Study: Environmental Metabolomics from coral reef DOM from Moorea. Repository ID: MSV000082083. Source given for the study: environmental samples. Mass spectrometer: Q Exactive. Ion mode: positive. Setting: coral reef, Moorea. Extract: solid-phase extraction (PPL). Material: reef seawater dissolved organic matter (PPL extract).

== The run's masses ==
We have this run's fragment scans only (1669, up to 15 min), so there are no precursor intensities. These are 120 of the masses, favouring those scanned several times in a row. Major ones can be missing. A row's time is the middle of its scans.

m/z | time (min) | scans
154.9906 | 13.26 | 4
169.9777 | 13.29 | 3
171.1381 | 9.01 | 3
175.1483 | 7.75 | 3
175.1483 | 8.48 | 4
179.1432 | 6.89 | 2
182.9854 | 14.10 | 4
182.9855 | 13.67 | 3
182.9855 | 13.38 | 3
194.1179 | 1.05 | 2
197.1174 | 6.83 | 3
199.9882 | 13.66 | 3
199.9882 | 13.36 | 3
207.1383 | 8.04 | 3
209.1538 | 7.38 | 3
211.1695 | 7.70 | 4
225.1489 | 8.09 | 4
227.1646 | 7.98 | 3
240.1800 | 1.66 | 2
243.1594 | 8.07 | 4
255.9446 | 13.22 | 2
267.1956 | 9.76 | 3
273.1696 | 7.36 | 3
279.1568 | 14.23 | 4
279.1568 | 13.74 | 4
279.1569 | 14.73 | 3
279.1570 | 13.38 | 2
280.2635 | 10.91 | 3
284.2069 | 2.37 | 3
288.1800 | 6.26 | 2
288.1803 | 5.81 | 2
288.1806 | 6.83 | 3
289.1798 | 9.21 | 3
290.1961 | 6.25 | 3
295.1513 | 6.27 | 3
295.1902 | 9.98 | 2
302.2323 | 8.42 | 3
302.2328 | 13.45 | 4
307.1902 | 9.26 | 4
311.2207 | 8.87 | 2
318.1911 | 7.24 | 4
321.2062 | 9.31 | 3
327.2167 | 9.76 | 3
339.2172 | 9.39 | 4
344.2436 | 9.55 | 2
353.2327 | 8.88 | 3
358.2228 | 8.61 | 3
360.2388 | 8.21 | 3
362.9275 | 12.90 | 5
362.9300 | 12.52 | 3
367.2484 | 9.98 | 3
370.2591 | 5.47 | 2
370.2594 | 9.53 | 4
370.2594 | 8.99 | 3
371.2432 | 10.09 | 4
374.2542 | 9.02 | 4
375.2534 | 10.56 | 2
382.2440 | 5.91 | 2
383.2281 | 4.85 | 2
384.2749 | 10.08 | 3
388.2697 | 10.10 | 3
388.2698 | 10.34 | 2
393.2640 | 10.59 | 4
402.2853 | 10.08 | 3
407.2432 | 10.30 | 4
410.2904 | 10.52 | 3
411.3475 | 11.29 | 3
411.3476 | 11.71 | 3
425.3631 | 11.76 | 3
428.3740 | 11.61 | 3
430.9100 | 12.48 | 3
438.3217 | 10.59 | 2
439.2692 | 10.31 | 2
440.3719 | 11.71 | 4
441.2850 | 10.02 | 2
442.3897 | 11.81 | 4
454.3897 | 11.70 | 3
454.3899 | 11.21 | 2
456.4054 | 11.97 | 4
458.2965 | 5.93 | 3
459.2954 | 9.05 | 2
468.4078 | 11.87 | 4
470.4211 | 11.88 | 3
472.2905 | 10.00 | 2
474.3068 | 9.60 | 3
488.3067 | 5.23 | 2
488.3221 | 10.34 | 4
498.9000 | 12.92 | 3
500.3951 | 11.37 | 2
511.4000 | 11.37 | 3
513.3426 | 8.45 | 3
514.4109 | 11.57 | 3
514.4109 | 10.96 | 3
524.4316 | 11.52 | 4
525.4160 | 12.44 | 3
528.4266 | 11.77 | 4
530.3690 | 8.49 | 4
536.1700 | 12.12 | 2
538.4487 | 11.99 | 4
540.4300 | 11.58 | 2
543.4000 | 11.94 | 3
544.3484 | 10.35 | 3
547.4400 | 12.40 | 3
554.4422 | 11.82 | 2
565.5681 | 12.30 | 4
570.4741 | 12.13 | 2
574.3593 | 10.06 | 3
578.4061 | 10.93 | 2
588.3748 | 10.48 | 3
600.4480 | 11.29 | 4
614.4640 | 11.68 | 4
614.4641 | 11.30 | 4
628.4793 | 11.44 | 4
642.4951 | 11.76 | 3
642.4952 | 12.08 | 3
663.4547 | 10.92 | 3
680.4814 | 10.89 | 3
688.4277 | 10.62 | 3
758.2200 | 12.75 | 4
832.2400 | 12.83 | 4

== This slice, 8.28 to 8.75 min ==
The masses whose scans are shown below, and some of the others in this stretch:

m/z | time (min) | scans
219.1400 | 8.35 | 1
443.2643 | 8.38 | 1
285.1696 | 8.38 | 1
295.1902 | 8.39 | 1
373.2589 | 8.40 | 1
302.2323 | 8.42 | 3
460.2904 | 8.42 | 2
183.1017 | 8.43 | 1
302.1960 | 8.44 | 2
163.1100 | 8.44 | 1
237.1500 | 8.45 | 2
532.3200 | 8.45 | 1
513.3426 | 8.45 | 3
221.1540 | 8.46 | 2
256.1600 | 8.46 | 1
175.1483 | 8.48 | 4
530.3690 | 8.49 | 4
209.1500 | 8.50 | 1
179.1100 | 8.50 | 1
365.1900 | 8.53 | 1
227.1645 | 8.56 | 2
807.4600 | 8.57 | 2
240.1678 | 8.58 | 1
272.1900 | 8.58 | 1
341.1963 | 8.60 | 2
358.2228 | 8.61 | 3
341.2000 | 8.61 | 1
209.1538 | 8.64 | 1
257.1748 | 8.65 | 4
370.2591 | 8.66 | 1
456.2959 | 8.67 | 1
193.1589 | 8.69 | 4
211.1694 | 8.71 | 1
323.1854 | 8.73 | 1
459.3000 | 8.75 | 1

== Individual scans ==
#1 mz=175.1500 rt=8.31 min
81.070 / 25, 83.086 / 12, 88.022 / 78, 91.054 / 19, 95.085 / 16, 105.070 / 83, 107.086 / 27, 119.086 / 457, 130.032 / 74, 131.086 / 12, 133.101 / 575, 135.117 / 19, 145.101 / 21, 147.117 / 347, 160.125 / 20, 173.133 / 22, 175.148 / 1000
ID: The ion is C13H19+. (p = 0.91).
Annotated peaks: m/z 81.070 C6H9+ (loss of C7H10); m/z 105.070 C8H9+ (loss of C5H10); m/z 107.086 C8H11+ (loss of C5H8); m/z 119.086 C9H11+ (loss of C4H8); m/z 133.101 C10H13+ (loss of C3H6); m/z 147.117 C11H15+ (loss of C2H4); m/z 175.148 precursor

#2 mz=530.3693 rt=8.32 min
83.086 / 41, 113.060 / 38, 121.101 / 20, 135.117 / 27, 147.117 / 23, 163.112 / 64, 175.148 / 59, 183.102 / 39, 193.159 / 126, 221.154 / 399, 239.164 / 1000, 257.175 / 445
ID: Likely formula C28H48O8 ([M+NH4]+, ion C28H52NO8+). (p = 0.89).
Annotated peaks: m/z 83.086 C6H11+; m/z 163.112 C11H15O+; m/z 175.148 C13H19+; m/z 193.159 C13H21O+; m/z 221.154 C14H21O2+; m/z 239.164 C14H23O3+; m/z 257.175 C14H25O4+

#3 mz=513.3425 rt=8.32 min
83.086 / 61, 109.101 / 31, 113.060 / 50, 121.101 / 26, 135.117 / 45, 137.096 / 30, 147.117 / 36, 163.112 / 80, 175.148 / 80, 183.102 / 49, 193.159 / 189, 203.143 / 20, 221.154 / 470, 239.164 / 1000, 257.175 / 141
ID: Appears at about the same time as scan 2, and together they fit one molecule, C28H48O8, as [M+NH4]+ there and [M+H]+ here. That would make the ion C28H49O8+.
Annotated peaks: m/z 83.086 C6H11+; m/z 113.060 C6H9O2+; m/z 163.112 C11H15O+; m/z 175.148 C13H19+; m/z 183.102 C10H15O3+; m/z 193.159 C13H21O+; m/z 221.154 C14H21O2+; m/z 239.164 C14H23O3+; m/z 257.175 C14H25O4+

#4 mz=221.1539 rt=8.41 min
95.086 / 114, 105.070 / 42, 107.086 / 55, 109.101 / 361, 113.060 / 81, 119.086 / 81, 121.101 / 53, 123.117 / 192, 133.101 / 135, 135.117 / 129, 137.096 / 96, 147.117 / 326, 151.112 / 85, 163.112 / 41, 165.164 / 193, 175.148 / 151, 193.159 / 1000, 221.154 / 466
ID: The ion is C14H21O2+. (p = 1.00).
Annotated peaks: m/z 95.086 C7H11+ (loss of C7H10O2); m/z 105.070 C8H9+ (loss of C6H12O2); m/z 107.086 C8H11+ (loss of C6H10O2); m/z 109.101 C8H13+ (loss of C6H8O2); m/z 113.060 C6H9O2+ (loss of C8H12); m/z 119.086 C9H11+ (loss of C5H10O2); m/z 133.101 C10H13+ (loss of C4H8O2); m/z 137.096 C9H13O+ (loss of C5H8O); m/z 147.117 C11H15+ (loss of C3H6O2); m/z 163.112 C11H15O+ (loss of C3H6O); m/z 165.164 C12H21+ (loss of C2O2); m/z 175.148 C13H19+ (loss of CH2O2); m/z 193.159 C13H21O+ (loss of CO); m/z 221.154 precursor

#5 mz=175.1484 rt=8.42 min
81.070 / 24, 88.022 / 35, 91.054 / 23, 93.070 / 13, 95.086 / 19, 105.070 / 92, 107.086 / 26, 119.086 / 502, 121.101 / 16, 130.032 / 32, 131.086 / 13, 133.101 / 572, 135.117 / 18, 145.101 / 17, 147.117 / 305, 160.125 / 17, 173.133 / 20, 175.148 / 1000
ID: The ion is C13H19+. (p = 1.00).
Structure candidates for C13H20O [M+H-H2O]+, most likely first: 2,5,5-trimethyl-1,3,6,7-tetrahydronaphthalen-2-ol, CC1(O)CC=C2C(=CCCC2(C)C)C1 (0.12); CC1=CC2=CC(O)CC(C)(C)C2CC1 (in silico) (0.03); not listed (0.85)
Annotated peaks: m/z 81.070 C6H9+ (loss of C7H10); m/z 105.070 C8H9+ (loss of C5H10); m/z 107.086 C8H11+ (loss of C5H8); m/z 119.086 C9H11+ (loss of C4H8); m/z 133.101 C10H13+ (loss of C3H6); m/z 147.117 C11H15+ (loss of C2H4); m/z 175.148 precursor

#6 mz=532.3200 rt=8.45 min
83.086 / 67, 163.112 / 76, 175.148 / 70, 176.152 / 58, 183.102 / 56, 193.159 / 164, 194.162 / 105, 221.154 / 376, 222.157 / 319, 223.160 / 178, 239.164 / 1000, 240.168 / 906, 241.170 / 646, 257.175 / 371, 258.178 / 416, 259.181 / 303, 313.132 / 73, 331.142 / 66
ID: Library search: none. No confident formula. Fragments with one fitting formula: 163.112 C11H15O+, 83.086 C6H11+.

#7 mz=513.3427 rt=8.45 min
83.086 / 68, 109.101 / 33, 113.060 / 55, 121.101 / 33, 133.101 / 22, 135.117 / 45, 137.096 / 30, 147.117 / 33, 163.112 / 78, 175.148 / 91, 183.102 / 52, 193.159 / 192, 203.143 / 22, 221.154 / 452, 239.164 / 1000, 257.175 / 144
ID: Appears at about the same time as scan 2, and together they fit one molecule, C28H48O8, as [M+NH4]+ there and [M+H]+ here. The ion is then C28H49O8+.
Annotated peaks: m/z 83.086 C6H11+; m/z 113.060 C6H9O2+; m/z 163.112 C11H15O+; m/z 175.148 C13H19+; m/z 183.102 C10H15O3+; m/z 193.159 C13H21O+; m/z 221.154 C14H21O2+; m/z 239.164 C14H23O3+; m/z 257.175 C14H25O4+

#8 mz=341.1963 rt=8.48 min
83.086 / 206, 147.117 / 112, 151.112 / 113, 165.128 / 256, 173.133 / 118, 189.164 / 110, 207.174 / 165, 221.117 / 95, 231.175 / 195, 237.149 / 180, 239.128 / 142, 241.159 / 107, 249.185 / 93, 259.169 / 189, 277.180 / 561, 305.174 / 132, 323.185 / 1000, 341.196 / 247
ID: The ion is C18H29O6+. (p = 0.97).
Annotated peaks: m/z 83.086 C6H11+; m/z 147.117 C11H15+ (loss of C7H14O6); m/z 165.128 C11H17O+ (loss of C7H12O5); m/z 173.133 C13H17+ (loss of C5H12O6); m/z 189.164 C14H21+ (loss of C4H8O6); m/z 207.174 C14H23O+ (loss of C4H6O5); m/z 221.117 C13H17O3+ (loss of C5H12O3); m/z 231.175 C16H23O+ (loss of C2H6O5); m/z 237.149 C14H21O3+ (loss of C4H8O3); m/z 239.128 C13H19O4+ (loss of C5H10O2); m/z 241.159 C17H21O+; m/z 249.185 C16H25O2+ (loss of C2H4O4); m/z 259.169 C17H23O2+; m/z 277.180 C17H25O3+ (loss of CH2O2 + H2O); m/z 305.174 C18H25O4+ (loss of 2 H2O); m/z 323.185 C18H27O5+ (loss of H2O); m/z 341.196 precursor

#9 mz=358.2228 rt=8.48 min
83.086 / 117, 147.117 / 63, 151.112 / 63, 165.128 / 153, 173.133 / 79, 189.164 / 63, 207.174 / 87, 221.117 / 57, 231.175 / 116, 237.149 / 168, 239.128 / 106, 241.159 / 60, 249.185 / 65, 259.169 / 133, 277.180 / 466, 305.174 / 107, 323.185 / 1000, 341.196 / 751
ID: Likely formula C18H28O6 ([M+NH4]+, ion C18H32NO6+). (p = 0.98).
Annotated peaks: m/z 83.086 C6H11+; m/z 147.117 C11H15+; m/z 165.128 C11H17O+ (loss of C7H15NO5); m/z 173.133 C13H17+; m/z 189.164 C14H21+ (loss of C4H11NO6); m/z 207.174 C14H23O+ (loss of C4H9NO5); m/z 231.175 C16H23O+; m/z 237.149 C14H21O3+ (loss of C4H11NO3); m/z 239.128 C13H19O4+ (loss of C5H13NO2); m/z 241.159 C17H21O+; m/z 249.185 C16H25O2+ (loss of C2H7NO4); m/z 259.169 C17H23O2+; m/z 277.180 C17H25O3+; m/z 305.174 C18H25O4+ (loss of 2 H2O + NH3); m/z 323.185 C18H27O5+ (loss of H2O + NH3); m/z 341.196 C18H29O6+ (loss of NH3)

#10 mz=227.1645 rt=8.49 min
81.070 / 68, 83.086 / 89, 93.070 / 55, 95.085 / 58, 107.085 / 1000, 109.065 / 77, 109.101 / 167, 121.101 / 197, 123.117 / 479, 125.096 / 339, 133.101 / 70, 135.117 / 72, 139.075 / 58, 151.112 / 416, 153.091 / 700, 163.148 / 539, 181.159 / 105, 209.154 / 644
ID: Likely formula C13H22O3 ([M+H]+, ion C13H23O3+). (p = 0.85).
Annotated peaks: m/z 81.070 C6H9+ (loss of C7H14O3); m/z 83.086 C6H11+ (loss of C7H12O3); m/z 93.070 C7H9+ (loss of C6H14O3); m/z 95.085 C7H11+ (loss of C6H12O3); m/z 107.085 C8H11+ (loss of C5H12O3); m/z 109.065 C7H9O+ (loss of C6H14O2); m/z 109.101 C8H13+ (loss of C5H10O3); m/z 125.096 C8H13O+ (loss of C5H10O2); m/z 133.101 C10H13+; m/z 139.075 C8H11O2+ (loss of C5H12O); m/z 153.091 C9H13O2+ (loss of C4H10O); m/z 163.148 C12H19+ (loss of CH2O2 + H2O); m/z 181.159 C12H21O+ (loss of CH2O2); m/z 209.154 C13H21O2+ (loss of H2O)

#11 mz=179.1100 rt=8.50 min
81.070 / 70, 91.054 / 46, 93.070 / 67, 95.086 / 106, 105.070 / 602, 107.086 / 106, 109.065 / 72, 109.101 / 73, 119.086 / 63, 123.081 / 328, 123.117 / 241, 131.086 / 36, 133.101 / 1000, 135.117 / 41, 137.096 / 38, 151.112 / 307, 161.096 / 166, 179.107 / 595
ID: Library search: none. No confident formula.

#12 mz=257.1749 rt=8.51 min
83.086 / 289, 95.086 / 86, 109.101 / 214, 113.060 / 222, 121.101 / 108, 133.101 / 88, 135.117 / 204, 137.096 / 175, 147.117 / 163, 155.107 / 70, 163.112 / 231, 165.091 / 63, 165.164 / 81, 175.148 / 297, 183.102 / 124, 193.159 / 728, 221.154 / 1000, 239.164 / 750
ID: The ion is C14H25O4+. (p = 1.00). Likely class: Fatty Acyls.
Annotated peaks: m/z 83.086 C6H11+ (loss of C8H14O4); m/z 95.086 C7H11+ (loss of C7H14O4); m/z 109.101 C8H13+ (loss of C6H12O4); m/z 113.060 C6H9O2+ (loss of C8H16O2); m/z 133.101 C10H13+; m/z 137.096 C9H13O+ (loss of C5H12O3); m/z 147.117 C11H15+; m/z 155.107 C9H15O2+ (loss of C5H10O2); m/z 163.112 C11H15O+; m/z 165.164 C12H21+ (loss of C2H4O4); m/z 175.148 C13H19+; m/z 183.102 C10H15O3+ (loss of C4H10O); m/z 193.159 C13H21O+ (loss of CH2O2 + H2O); m/z 221.154 C14H21O2+ (loss of 2 H2O); m/z 239.164 C14H23O3+ (loss of H2O)

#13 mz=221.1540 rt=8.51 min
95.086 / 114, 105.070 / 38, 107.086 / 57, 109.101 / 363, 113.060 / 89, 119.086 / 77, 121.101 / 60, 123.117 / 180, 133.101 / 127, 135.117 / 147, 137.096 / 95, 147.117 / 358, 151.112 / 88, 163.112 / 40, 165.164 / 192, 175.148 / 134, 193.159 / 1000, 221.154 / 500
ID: The ion is C14H21O2+. (p = 1.00).
Annotated peaks: m/z 95.086 C7H11+ (loss of C7H10O2); m/z 107.086 C8H11+ (loss of C6H10O2); m/z 109.101 C8H13+ (loss of C6H8O2); m/z 113.060 C6H9O2+ (loss of C8H12); m/z 119.086 C9H11+ (loss of C5H10O2); m/z 133.101 C10H13+ (loss of C4H8O2); m/z 137.096 C9H13O+ (loss of C5H8O); m/z 147.117 C11H15+ (loss of C3H6O2); m/z 163.112 C11H15O+ (loss of C3H6O); m/z 165.164 C12H21+ (loss of C2O2); m/z 175.148 C13H19+ (loss of CH2O2); m/z 193.159 C13H21O+ (loss of CO); m/z 221.154 precursor

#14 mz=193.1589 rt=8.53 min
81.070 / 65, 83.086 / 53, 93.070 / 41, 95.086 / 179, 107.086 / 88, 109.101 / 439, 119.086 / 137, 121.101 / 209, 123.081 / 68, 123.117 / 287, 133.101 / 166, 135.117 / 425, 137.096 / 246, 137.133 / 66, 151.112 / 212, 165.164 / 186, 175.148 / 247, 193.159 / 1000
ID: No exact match. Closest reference: Dihydrojasmonic Acid, CCCCCC1C(=O)CCC1CC(=O)O ([M+H-2H2O]+ 177.1274), shifted by +16.0313 (+CH4). 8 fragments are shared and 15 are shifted. Ion formula C13H21O+. The scaffold is a hypothesis.
Annotated peaks: m/z 81.070 C6H9+ (loss of C7H12O); m/z 83.086 C6H11+ (loss of C7H10O); m/z 93.070 C7H9+ (loss of C6H12O); m/z 95.086 C7H11+ (loss of C6H10O); m/z 107.086 C8H11+ (loss of C5H10O); m/z 109.101 C8H13+ (loss of C5H8O); m/z 119.086 C9H11+ (loss of C4H10O); m/z 123.081 C8H11O+ (loss of C5H10); m/z 133.101 C10H13+ (loss of C3H8O); m/z 137.096 C9H13O+ (loss of C4H8); m/z 137.133 C10H17+ (loss of C3H4O); m/z 165.164 C12H21+ (loss of CO); m/z 175.148 C13H19+ (loss of H2O); m/z 193.159 precursor

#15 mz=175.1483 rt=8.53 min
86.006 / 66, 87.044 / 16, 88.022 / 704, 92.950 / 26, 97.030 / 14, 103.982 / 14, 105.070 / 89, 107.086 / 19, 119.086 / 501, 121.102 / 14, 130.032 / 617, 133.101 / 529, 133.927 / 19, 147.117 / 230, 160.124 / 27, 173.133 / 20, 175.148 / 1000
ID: The ion is C13H19+. Possibly formed in the source. (p = 0.92).
Annotated peaks: m/z 105.070 C8H9+ (loss of C5H10); m/z 119.086 C9H11+ (loss of C4H8); m/z 133.101 C10H13+ (loss of C3H6); m/z 147.117 C11H15+ (loss of C2H4); m/z 175.148 precursor

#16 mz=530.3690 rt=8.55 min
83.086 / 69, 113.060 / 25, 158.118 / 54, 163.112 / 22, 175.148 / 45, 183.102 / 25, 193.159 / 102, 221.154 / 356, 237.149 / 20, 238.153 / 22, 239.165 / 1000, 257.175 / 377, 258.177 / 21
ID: Likely formula C28H48O8 ([M+NH4]+, ion C28H52NO8+). (p = 0.88).
Annotated peaks: m/z 83.086 C6H11+; m/z 158.118 C8H16NO2+; m/z 175.148 C13H19+; m/z 193.159 C13H21O+; m/z 221.154 C14H21O2+; m/z 239.165 C14H23O3+; m/z 257.175 C14H25O4+

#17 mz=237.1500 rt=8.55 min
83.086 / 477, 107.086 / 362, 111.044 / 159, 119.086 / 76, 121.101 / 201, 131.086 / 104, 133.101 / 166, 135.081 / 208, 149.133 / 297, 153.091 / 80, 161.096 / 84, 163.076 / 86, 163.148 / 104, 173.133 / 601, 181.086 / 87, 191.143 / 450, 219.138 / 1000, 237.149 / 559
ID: The ion is C14H21O3+. (p = 1.00).
Annotated peaks: m/z 83.086 C6H11+ (loss of C8H10O3); m/z 107.086 C8H11+ (loss of C6H10O3); m/z 111.044 C6H7O2+ (loss of C8H14O); m/z 119.086 C9H11+ (loss of C5H10O3); m/z 131.086 C10H11+ (loss of C4H10O3); m/z 133.101 C10H13+ (loss of C4H8O3); m/z 135.081 C9H11O+ (loss of C5H10O2); m/z 149.133 C11H17+ (loss of C3H4O3); m/z 153.091 C9H13O2+ (loss of C5H8O); m/z 161.096 C11H13O+ (loss of C3H8O2); m/z 163.076 C10H11O2+ (loss of C4H10O); m/z 163.148 C12H19+ (loss of C2H2O3); m/z 173.133 C13H17+ (loss of CH2O2 + H2O); m/z 181.086 C10H13O3+ (loss of C4H8); m/z 191.143 C13H19O+ (loss of CH2O2); m/z 219.138 C14H19O2+ (loss of H2O); m/z 237.149 precursor

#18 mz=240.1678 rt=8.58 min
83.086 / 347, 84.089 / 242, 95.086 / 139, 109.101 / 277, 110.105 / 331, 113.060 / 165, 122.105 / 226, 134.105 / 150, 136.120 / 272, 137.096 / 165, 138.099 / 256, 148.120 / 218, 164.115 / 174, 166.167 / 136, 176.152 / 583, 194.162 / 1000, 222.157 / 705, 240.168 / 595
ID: The ion is C14H23O3+. The selected precursor is its M+1 isotope peak.

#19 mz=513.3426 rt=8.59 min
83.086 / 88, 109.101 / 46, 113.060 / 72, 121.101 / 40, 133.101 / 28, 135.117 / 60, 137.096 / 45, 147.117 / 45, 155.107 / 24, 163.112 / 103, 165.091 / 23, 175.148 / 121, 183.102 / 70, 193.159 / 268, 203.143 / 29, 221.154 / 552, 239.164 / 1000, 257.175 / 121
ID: This mass peaks at the same time as that of scan 2, and together they fit one molecule, C28H48O8, as [M+NH4]+ there and [M+H]+ here. The ion is then C28H49O8+.
Annotated peaks: m/z 83.086 C6H11+; m/z 109.101 C8H13+; m/z 113.060 C6H9O2+; m/z 137.096 C9H13O+; m/z 147.117 C11H15+; m/z 163.112 C11H15O+; m/z 175.148 C13H19+; m/z 183.102 C10H15O3+; m/z 193.159 C13H21O+; m/z 221.154 C14H21O2+; m/z 239.164 C14H23O3+; m/z 257.175 C14H25O4+

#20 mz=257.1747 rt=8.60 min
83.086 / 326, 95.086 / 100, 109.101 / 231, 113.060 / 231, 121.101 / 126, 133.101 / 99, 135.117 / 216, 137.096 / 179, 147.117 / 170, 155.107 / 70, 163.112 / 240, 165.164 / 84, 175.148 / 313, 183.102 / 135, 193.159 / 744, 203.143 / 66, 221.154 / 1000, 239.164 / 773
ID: The ion is C14H25O4+. (p = 1.00).
Annotated peaks: m/z 83.086 C6H11+ (loss of C8H14O4); m/z 95.086 C7H11+ (loss of C7H14O4); m/z 109.101 C8H13+ (loss of C6H12O4); m/z 113.060 C6H9O2+ (loss of C8H16O2); m/z 133.101 C10H13+; m/z 137.096 C9H13O+ (loss of C5H12O3); m/z 147.117 C11H15+; m/z 155.107 C9H15O2+ (loss of C5H10O2); m/z 163.112 C11H15O+; m/z 165.164 C12H21+ (loss of C2H4O4); m/z 175.148 C13H19+; m/z 183.102 C10H15O3+ (loss of C4H10O); m/z 193.159 C13H21O+ (loss of CH2O2 + H2O); m/z 203.143 C14H19O+ (loss of 3 H2O); m/z 221.154 C14H21O2+ (loss of 2 H2O); m/z 239.164 C14H23O3+ (loss of H2O)

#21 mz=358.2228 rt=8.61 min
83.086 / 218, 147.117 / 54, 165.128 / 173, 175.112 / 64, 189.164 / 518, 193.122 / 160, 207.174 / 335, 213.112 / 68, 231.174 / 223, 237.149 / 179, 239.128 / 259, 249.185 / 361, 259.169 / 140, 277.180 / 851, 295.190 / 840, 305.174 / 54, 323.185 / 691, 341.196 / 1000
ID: Likely formula C18H28O6 ([M+NH4]+, ion C18H32NO6+). (p = 0.99).
Annotated peaks: m/z 83.086 C6H11+; m/z 147.117 C11H15+; m/z 165.128 C11H17O+ (loss of C7H15NO5); m/z 175.112 C12H15O+; m/z 189.164 C14H21+ (loss of C4H11NO6); m/z 193.122 C12H17O2+ (loss of C6H15NO4); m/z 207.174 C14H23O+ (loss of C4H9NO5); m/z 213.112 C11H17O4+ (loss of C7H15NO2); m/z 231.174 C16H23O+; m/z 237.149 C14H21O3+ (loss of C4H11NO3); m/z 239.128 C13H19O4+ (loss of C5H13NO2); m/z 249.185 C16H25O2+ (loss of C2H7NO4); m/z 259.169 C17H23O2+; m/z 277.180 C17H25O3+; m/z 295.190 C17H27O4+ (loss of CH5NO2); m/z 305.174 C18H25O4+ (loss of 2 H2O + NH3); m/z 323.185 C18H27O5+ (loss of H2O + NH3); m/z 341.196 C18H29O6+ (loss of NH3)

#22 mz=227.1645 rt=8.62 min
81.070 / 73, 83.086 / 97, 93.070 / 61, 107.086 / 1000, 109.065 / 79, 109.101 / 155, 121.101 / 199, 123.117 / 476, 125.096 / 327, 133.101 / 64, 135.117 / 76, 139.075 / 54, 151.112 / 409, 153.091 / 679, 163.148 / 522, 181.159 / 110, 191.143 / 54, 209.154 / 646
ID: Likely formula C13H22O3 ([M+H]+, ion C13H23O3+). (p = 0.85).
Annotated peaks: m/z 81.070 C6H9+ (loss of C7H14O3); m/z 83.086 C6H11+ (loss of C7H12O3); m/z 93.070 C7H9+ (loss of C6H14O3); m/z 107.086 C8H11+ (loss of C5H12O3); m/z 109.065 C7H9O+ (loss of C6H14O2); m/z 109.101 C8H13+ (loss of C5H10O3); m/z 125.096 C8H13O+ (loss of C5H10O2); m/z 133.101 C10H13+; m/z 139.075 C8H11O2+ (loss of C5H12O); m/z 153.091 C9H13O2+ (loss of C4H10O); m/z 163.148 C12H19+ (loss of CH2O2 + H2O); m/z 181.159 C12H21O+ (loss of CH2O2); m/z 191.143 C13H19O+ (loss of 2 H2O); m/z 209.154 C13H21O2+ (loss of H2O)

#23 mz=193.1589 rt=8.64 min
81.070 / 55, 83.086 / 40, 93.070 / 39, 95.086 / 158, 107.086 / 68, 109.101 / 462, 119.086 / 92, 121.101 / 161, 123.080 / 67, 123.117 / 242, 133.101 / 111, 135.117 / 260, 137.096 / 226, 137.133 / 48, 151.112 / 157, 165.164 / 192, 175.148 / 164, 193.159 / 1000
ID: Level 3: related to the [M+H-H2O]+ ion of 3-(2-methylpropyl)-3a,4,5,6-tetrahydro-2-benzofuran-1(3h)-one, CC(C)CC1OC(=O)C2=CCCCC21, with +CH4 (+16.0313 Da). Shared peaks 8, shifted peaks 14. Ion formula C13H21O+. The scaffold is a hypothesis.
Annotated peaks: m/z 81.070 C6H9+ (loss of C7H12O); m/z 83.086 C6H11+ (loss of C7H10O); m/z 93.070 C7H9+ (loss of C6H12O); m/z 95.086 C7H11+ (loss of C6H10O); m/z 107.086 C8H11+ (loss of C5H10O); m/z 109.101 C8H13+ (loss of C5H8O); m/z 119.086 C9H11+ (loss of C4H10O); m/z 123.080 C8H11O+ (loss of C5H10); m/z 133.101 C10H13+ (loss of C3H8O); m/z 137.096 C9H13O+ (loss of C4H8); m/z 137.133 C10H17+ (loss of C3H4O); m/z 165.164 C12H21+ (loss of CO); m/z 175.148 C13H19+ (loss of H2O); m/z 193.159 precursor

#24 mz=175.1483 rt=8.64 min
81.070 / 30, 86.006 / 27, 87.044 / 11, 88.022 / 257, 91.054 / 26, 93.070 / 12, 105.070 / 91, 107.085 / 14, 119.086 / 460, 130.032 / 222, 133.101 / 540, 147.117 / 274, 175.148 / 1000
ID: The ion is C13H19+. (p = 1.00).
Structure candidates for C13H20O [M+H-H2O]+, most likely first: 2,5,5-trimethyl-1,3,6,7-tetrahydronaphthalen-2-ol, CC1(O)CC=C2C(=CCCC2(C)C)C1 (0.12); CC1=CC2=CC(O)CC(C)(C)C2CC1 (in silico) (0.03); not listed (0.85)
Annotated peaks: m/z 81.070 C6H9+ (loss of C7H10); m/z 91.054 C7H7+ (loss of C6H12); m/z 105.070 C8H9+ (loss of C5H10); m/z 119.086 C9H11+ (loss of C4H8); m/z 133.101 C10H13+ (loss of C3H6); m/z 147.117 C11H15+ (loss of C2H4); m/z 175.148 precursor

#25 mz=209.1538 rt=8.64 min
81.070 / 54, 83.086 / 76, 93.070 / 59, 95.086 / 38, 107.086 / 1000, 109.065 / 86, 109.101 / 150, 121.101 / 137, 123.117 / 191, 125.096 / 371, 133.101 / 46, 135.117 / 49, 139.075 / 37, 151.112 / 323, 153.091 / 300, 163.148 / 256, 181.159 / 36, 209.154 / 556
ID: The ion is C13H21O2+. (p = 1.00).
Annotated peaks: m/z 81.070 C6H9+ (loss of C7H12O2); m/z 83.086 C6H11+ (loss of C7H10O2); m/z 93.070 C7H9+ (loss of C6H12O2); m/z 107.086 C8H11+ (loss of C5H10O2); m/z 109.065 C7H9O+ (loss of C6H12O); m/z 109.101 C8H13+ (loss of C5H8O2); m/z 125.096 C8H13O+ (loss of C5H8O); m/z 133.101 C10H13+ (loss of C3H8O2); m/z 153.091 C9H13O2+ (loss of C4H8); m/z 163.148 C12H19+ (loss of CH2O2); m/z 209.154 precursor

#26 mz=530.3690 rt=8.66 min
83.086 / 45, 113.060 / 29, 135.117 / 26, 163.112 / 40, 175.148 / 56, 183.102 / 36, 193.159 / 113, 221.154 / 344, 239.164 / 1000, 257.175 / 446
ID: Likely formula C28H48O8 ([M+NH4]+, ion C28H52NO8+). (p = 0.89).
Annotated peaks: m/z 83.086 C6H11+; m/z 175.148 C13H19+; m/z 193.159 C13H21O+; m/z 221.154 C14H21O2+; m/z 239.164 C14H23O3+; m/z 257.175 C14H25O4+

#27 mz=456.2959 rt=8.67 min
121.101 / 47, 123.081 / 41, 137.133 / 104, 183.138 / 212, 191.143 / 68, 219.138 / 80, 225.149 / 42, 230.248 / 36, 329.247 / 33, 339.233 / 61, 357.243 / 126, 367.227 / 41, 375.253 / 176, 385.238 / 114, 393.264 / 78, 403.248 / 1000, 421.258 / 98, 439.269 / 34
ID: Likely formula C24H38O7 ([M+NH4]+, ion C24H42NO7+). (p = 0.98).
Annotated peaks: m/z 123.081 C8H11O+; m/z 137.133 C10H17+; m/z 183.138 C11H19O2+; m/z 191.143 C13H19O+; m/z 219.138 C14H19O2+; m/z 225.149 C13H21O3+; m/z 339.233 C23H31O2+; m/z 357.243 C23H33O3+; m/z 367.227 C24H31O3+; m/z 375.253 C23H35O4+; m/z 385.238 C24H33O4+; m/z 393.264 C23H37O5+ (loss of CH5NO2); m/z 403.248 C24H35O5+ (loss of 2 H2O + NH3); m/z 421.258 C24H37O6+ (loss of H2O + NH3)

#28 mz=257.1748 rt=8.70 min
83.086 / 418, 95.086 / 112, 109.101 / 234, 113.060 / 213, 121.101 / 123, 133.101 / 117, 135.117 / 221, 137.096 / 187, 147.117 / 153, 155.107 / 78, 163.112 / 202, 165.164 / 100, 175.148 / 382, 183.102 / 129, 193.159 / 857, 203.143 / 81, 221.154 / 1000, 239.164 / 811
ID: The ion is C14H25O4+. (p = 1.00).
Annotated peaks: m/z 83.086 C6H11+ (loss of C8H14O4); m/z 95.086 C7H11+ (loss of C7H14O4); m/z 109.101 C8H13+ (loss of C6H12O4); m/z 113.060 C6H9O2+ (loss of C8H16O2); m/z 133.101 C10H13+; m/z 137.096 C9H13O+ (loss of C5H12O3); m/z 147.117 C11H15+; m/z 155.107 C9H15O2+ (loss of C5H10O2); m/z 163.112 C11H15O+; m/z 165.164 C12H21+ (loss of C2H4O4); m/z 175.148 C13H19+; m/z 183.102 C10H15O3+ (loss of C4H10O); m/z 193.159 C13H21O+ (loss of CH2O2 + H2O); m/z 203.143 C14H19O+ (loss of 3 H2O); m/z 221.154 C14H21O2+ (loss of 2 H2O); m/z 239.164 C14H23O3+ (loss of H2O)

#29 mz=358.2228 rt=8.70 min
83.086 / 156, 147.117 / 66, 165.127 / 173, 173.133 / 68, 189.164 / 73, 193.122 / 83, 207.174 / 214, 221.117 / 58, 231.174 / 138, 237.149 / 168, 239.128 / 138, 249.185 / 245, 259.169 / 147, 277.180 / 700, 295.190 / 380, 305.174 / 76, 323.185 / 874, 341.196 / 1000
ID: Likely formula C18H28O6 ([M+NH4]+, ion C18H32NO6+). (p = 0.99).
Annotated peaks: m/z 83.086 C6H11+; m/z 147.117 C11H15+; m/z 165.127 C11H17O+ (loss of C7H15NO5); m/z 173.133 C13H17+; m/z 189.164 C14H21+ (loss of C4H11NO6); m/z 193.122 C12H17O2+ (loss of C6H15NO4); m/z 207.174 C14H23O+ (loss of C4H9NO5); m/z 231.174 C16H23O+; m/z 237.149 C14H21O3+ (loss of C4H11NO3); m/z 239.128 C13H19O4+ (loss of C5H13NO2); m/z 249.185 C16H25O2+ (loss of C2H7NO4); m/z 259.169 C17H23O2+; m/z 277.180 C17H25O3+; m/z 295.190 C17H27O4+ (loss of CH5NO2); m/z 305.174 C18H25O4+ (loss of 2 H2O + NH3); m/z 323.185 C18H27O5+ (loss of H2O + NH3); m/z 341.196 C18H29O6+ (loss of NH3)

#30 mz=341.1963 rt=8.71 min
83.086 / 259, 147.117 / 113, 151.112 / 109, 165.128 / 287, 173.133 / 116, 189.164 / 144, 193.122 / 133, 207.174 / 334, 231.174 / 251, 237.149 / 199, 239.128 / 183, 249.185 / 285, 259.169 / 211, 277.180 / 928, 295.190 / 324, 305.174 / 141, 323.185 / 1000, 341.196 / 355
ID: This mass peaks at the same time as that of scan 9, and together they fit one molecule, C18H28O6, as [M+NH4]+ there and [M+H]+ here. That would make the ion C18H29O6+.
Annotated peaks: m/z 83.086 C6H11+; m/z 147.117 C11H15+ (loss of C7H14O6); m/z 165.128 C11H17O+ (loss of C7H12O5); m/z 173.133 C13H17+ (loss of C5H12O6); m/z 189.164 C14H21+ (loss of C4H8O6); m/z 193.122 C12H17O2+ (loss of C6H12O4); m/z 207.174 C14H23O+ (loss of C4H6O5); m/z 231.174 C16H23O+ (loss of C2H6O5); m/z 237.149 C14H21O3+ (loss of C4H8O3); m/z 239.128 C13H19O4+ (loss of C5H10O2); m/z 249.185 C16H25O2+ (loss of C2H4O4); m/z 259.169 C17H23O2+; m/z 277.180 C17H25O3+ (loss of CH2O2 + H2O); m/z 295.190 C17H27O4+ (loss of CH2O2); m/z 305.174 C18H25O4+ (loss of 2 H2O); m/z 323.185 C18H27O5+ (loss of H2O); m/z 341.196 precursor

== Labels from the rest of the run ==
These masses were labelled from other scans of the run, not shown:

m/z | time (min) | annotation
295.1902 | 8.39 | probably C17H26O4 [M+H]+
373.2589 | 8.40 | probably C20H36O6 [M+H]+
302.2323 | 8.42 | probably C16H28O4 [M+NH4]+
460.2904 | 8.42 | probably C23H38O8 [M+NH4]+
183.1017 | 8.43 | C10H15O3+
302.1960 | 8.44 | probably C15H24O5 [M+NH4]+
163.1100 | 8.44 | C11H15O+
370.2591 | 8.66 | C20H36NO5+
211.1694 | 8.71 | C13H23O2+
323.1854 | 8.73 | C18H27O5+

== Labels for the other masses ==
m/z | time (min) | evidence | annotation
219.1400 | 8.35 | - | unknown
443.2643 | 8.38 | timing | probably [M+H]+ of the molecule that gives 460.2904 (C23H38O8)
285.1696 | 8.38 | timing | probably [M+H]+ of the molecule that gives 302.1960 (C15H24O5)
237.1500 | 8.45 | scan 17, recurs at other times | C14H21O3+ (perhaps background, or a peak's tail)
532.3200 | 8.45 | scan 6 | unknown
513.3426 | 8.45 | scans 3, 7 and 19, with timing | probably [M+H]+ of the molecule that gives 530.3690 (C28H48O8)
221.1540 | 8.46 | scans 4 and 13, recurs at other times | C14H21O2+ (perhaps background, or a peak's tail)
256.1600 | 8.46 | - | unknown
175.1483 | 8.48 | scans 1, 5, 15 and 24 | C13H19+
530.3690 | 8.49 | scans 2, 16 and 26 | probably C28H48O8 [M+NH4]+
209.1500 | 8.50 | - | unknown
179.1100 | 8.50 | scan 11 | unknown
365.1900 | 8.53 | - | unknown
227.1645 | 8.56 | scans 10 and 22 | probably C13H22O3 [M+H]+
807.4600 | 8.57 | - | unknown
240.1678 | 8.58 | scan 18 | perhaps an isotope peak of C14H23O3+
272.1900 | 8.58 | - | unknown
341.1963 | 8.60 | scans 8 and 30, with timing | probably [M+H]+ of the molecule that gives 358.2228 (C18H28O6)
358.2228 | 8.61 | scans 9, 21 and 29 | probably C18H28O6 [M+NH4]+
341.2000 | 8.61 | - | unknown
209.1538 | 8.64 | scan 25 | C13H21O2+
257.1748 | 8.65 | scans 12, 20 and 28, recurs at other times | C14H25O4+ (perhaps background, or a peak's tail)
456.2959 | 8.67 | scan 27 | probably C24H38O7 [M+NH4]+
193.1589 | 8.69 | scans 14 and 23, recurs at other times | C13H21O+ (perhaps background, or a peak's tail)
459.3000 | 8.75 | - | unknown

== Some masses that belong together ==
- At 8.42 min, 2 masses probably come from one molecule, C23H38O8: 460.2904 [M+NH4]+ and 443.2643 [M+H]+.
- At 8.44 min, 2 masses probably come from one molecule, C15H24O5: 302.1960 [M+NH4]+ and 285.1696 [M+H]+.
- At 8.49 min, 2 masses probably come from one molecule, C28H48O8: 530.3690 [M+NH4]+ and 513.3426 [M+H]+.
- At 8.61 min, 2 masses probably come from one molecule, C18H28O6: 358.2228 [M+NH4]+ and 341.1963 [M+H]+.